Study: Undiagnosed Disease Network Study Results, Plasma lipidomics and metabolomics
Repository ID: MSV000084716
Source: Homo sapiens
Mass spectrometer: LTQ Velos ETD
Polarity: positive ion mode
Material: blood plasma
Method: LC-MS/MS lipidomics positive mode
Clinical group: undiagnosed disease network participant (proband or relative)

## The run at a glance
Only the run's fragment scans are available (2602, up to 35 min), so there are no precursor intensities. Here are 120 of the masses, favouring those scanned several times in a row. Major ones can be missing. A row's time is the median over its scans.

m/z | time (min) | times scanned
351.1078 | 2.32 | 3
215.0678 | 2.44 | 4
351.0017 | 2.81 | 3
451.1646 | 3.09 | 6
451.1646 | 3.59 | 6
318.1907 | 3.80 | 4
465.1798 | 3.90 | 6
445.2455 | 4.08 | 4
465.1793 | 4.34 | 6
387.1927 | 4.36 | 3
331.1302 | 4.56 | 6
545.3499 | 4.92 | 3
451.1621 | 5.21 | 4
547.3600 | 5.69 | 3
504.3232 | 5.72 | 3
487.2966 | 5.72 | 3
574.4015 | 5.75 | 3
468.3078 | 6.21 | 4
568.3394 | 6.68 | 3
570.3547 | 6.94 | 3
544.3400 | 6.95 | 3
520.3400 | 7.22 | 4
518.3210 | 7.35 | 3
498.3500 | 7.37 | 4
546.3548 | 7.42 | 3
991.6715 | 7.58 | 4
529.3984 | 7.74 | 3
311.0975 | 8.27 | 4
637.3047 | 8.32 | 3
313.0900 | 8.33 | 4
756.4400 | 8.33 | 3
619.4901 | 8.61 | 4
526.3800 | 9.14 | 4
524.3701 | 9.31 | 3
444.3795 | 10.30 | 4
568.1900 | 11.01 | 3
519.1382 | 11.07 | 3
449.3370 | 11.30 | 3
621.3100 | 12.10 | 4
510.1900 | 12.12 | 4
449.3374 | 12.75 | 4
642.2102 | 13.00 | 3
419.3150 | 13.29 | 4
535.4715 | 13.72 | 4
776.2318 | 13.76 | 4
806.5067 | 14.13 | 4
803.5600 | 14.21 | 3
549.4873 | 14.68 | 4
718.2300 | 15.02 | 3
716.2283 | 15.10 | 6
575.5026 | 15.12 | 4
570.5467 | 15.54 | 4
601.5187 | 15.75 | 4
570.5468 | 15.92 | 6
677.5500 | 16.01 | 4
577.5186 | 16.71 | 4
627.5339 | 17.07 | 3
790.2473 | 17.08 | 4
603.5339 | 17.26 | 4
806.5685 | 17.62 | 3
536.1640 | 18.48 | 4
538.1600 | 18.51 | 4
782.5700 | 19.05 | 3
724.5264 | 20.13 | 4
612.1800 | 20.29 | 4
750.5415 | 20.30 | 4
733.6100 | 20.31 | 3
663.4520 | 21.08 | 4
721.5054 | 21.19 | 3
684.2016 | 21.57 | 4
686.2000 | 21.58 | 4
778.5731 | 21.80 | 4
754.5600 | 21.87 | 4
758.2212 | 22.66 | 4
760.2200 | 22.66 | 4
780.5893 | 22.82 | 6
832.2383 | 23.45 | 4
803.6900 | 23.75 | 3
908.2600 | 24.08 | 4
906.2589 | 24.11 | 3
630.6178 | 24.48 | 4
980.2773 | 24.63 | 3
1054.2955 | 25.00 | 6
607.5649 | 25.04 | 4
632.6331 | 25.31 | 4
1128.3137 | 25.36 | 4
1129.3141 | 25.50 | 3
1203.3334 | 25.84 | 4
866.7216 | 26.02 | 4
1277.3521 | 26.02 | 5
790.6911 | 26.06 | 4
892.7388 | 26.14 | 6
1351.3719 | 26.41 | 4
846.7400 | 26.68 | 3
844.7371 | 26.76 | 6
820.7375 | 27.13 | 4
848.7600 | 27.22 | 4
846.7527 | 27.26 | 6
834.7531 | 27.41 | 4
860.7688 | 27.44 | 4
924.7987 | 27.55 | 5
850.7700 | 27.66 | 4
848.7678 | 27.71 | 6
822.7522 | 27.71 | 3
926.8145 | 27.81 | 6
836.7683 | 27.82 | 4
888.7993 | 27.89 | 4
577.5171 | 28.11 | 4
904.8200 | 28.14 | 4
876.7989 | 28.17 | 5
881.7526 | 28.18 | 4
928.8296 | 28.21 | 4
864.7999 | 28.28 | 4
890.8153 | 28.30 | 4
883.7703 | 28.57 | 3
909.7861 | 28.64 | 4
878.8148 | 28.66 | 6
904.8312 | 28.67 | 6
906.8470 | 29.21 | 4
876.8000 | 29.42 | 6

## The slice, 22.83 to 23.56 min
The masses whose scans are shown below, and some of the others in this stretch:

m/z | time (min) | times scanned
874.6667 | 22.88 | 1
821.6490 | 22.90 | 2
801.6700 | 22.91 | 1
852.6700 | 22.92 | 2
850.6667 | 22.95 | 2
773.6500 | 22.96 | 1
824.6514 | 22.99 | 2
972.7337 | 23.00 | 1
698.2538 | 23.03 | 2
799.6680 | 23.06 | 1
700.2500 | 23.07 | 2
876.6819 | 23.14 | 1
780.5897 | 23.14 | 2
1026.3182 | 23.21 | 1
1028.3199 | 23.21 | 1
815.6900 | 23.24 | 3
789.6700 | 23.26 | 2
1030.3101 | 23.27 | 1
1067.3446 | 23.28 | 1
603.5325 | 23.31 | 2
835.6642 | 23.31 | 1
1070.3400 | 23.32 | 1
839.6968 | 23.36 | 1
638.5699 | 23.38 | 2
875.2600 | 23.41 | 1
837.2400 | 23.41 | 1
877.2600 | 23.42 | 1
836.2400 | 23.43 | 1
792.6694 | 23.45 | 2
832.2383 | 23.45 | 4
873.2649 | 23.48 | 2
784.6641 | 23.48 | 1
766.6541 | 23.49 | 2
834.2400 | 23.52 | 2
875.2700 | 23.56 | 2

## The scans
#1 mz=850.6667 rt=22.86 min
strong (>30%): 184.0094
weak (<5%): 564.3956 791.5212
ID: Tentative composition C50H93NO7P+. A better scan would help confirm this. Much of the strong signal is not assigned to this ion.

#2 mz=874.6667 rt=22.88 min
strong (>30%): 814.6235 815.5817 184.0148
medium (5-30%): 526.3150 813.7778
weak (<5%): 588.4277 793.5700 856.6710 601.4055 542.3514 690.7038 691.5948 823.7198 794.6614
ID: Tentative composition C52H93NO7P+. A better scan would help confirm this. Estimated probability 0.82.
Peak formulas, by exact mass:
814.6235 C50H87O6P+•

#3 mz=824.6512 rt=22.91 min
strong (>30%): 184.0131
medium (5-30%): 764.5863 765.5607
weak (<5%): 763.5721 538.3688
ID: Tentative composition C48H91NO7P+. A better scan would help confirm this. Estimated probability 0.82.

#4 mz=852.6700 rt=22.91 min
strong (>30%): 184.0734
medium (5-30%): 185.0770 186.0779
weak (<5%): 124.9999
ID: Likely the lipid PC O-42:5 (C50H92NO7P, [M+H]+). The selected precursor is its M+2 isotope peak. Estimated probability 0.73.

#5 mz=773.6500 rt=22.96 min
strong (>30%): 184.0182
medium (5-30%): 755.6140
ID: Tentative composition C44H90N2O6P+. A better scan would help confirm this.

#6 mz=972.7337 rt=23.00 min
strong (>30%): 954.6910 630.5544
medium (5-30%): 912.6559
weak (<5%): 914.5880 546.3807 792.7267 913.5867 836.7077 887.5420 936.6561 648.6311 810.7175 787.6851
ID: Tentative composition C54H102NO13+. A better scan would help confirm this.

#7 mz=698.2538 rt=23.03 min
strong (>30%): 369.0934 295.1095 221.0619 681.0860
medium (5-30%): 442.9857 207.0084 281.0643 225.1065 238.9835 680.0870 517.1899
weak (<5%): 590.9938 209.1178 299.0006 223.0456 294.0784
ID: Reads as siloxane background ion. A better scan would help confirm this. Estimated probability 0.93.

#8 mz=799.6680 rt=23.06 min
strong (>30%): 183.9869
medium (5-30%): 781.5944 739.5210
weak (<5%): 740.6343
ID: Composition C46H92N2O6P+; not identified further. A better scan would help confirm this.

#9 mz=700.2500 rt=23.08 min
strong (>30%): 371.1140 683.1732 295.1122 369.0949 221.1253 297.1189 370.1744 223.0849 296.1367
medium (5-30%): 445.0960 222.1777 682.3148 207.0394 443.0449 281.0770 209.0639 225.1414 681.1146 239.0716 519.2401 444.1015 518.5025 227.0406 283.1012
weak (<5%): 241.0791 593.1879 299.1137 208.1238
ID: Reads as siloxane background ion. A better scan would help confirm this. Estimated probability 0.93.

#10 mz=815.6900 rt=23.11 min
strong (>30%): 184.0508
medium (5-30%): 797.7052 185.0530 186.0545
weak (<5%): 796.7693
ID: Tentative composition C47H94N2O6P+. The selected precursor is its M+2 isotope peak.

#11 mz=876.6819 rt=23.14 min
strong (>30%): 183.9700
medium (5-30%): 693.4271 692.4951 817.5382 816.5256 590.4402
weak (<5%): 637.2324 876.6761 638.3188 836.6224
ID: Tentative composition C52H95NO7P+. A better scan would help confirm this. Much of the strong signal is not assigned to this ion.

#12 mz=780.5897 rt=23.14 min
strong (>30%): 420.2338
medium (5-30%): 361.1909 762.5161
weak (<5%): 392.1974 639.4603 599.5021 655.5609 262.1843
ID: Composition C45H83NO7P+; not identified further. A better scan would help confirm this.

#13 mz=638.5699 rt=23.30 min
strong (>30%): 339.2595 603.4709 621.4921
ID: Composition C39H76NO5+; not identified further. A better scan would help confirm this. Much of the strong signal is not assigned to this ion.

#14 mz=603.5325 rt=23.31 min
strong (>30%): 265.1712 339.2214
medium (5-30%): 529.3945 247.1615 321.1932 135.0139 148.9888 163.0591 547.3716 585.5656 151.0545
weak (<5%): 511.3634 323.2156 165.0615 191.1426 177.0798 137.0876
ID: Composition C39H71O4+; not identified further. A better scan would help confirm this. Much of the strong signal is not assigned to this ion.

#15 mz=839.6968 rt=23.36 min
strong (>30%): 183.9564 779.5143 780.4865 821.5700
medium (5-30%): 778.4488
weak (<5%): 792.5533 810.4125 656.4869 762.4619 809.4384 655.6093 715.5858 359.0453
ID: Composition C49H96N2O6P+; not identified further. A better scan would help confirm this. Much of the strong signal is not assigned to this ion.

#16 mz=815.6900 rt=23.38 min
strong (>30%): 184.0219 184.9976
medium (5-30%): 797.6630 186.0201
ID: Tentative composition C47H94N2O6P+. The selected precursor is its M+2 isotope peak.

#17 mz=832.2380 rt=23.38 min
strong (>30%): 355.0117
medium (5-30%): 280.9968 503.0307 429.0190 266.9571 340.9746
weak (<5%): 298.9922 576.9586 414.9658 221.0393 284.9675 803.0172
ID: Reads as siloxane background ion. A better scan would help confirm this. Estimated probability 0.93.

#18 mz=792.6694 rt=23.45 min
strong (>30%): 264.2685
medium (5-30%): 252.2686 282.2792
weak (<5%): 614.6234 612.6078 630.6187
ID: Likely the lipid HexCer 42:2;O2 (C48H91NO8, [M+H-H2O]+). Estimated probability 0.82.
Peak formulas, by exact mass:
252.2686 C17H34N+
264.2685 C18H34N+
282.2792 C18H36NO+
614.6234 C42H80NO+

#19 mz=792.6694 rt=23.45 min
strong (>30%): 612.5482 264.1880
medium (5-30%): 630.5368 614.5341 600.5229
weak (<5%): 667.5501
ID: Ion C48H90NO7+, likely [M+H-H2O]+ of C48H91NO8; structure open. A better scan would help confirm this. Estimated probability 0.75.
Peak formulas, by exact mass:
264.1880 C20H24+•
612.5482 C41H72O3+•
614.5341 C36H72NO6+

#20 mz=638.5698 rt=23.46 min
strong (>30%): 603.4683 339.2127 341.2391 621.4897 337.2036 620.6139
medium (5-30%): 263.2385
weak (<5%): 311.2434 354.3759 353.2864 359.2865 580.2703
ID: Tentative composition C39H76NO5+. A better scan would help confirm this. Much of the strong signal is not assigned to this ion.

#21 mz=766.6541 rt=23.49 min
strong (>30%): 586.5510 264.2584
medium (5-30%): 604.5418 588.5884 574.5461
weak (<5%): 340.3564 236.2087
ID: Tentatively the lipid HexCer 40:1;O2 (C46H89NO8, [M+H-H2O]+). Estimated probability 0.69.
Peak formulas, by exact mass:
604.5418 C39H72O4+•

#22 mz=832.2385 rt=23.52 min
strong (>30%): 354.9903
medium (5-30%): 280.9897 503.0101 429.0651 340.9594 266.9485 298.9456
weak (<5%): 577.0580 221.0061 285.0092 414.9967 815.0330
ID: Reads as siloxane background ion. A better scan would help confirm this. Estimated probability 0.93.

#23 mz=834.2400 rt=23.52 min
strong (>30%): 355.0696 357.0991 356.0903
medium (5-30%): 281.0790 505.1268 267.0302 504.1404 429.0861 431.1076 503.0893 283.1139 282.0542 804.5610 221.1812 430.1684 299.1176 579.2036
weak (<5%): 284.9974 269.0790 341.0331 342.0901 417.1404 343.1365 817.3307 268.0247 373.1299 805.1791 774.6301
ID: Reads as siloxane background ion. A better scan would help confirm this. Estimated probability 0.93.

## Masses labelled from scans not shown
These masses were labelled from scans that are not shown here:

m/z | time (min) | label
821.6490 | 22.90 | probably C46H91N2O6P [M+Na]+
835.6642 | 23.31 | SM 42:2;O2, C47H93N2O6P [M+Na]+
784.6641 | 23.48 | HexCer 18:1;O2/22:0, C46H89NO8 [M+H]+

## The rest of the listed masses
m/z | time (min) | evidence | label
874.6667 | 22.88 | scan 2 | tentatively C52H93NO7P+
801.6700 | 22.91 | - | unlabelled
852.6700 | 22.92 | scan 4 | perhaps an isotope peak of C50H93NO7P+
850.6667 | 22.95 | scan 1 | tentatively C50H93NO7P+ (the spectrum may be mixed)
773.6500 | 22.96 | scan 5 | tentatively C44H90N2O6P+
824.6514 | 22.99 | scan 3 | tentatively C48H91NO7P+
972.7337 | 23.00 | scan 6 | tentatively C54H102NO13+
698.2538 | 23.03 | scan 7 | probably a siloxane background ion
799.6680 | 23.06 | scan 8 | probably C46H92N2O6P+
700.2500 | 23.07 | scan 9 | probably a siloxane background ion
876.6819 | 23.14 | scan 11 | tentatively C52H95NO7P+ (the spectrum may be mixed)
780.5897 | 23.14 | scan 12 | probably C45H83NO7P+
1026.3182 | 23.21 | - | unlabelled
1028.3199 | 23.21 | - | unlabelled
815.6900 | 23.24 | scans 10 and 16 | perhaps an isotope peak of C47H94N2O6P+
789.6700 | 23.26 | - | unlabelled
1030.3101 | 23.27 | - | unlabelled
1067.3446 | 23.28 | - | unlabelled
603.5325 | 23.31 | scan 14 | probably C39H71O4+ (the spectrum may be mixed)
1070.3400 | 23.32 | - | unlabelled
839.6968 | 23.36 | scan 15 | probably C49H96N2O6P+ (the spectrum may be mixed)
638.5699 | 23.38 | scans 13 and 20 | probably C39H76NO5+ (the spectrum may be mixed)
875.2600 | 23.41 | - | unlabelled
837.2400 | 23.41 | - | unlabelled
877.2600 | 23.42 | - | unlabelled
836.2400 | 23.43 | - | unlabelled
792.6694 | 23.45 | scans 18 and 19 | likely HexCer 42:2;O2, C48H91NO8 [M+H-H2O]+
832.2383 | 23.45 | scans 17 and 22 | probably a siloxane background ion
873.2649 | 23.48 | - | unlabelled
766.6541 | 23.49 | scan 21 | tentatively HexCer 40:1;O2, C46H89NO8 [M+H-H2O]+
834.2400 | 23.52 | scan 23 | probably a siloxane background ion
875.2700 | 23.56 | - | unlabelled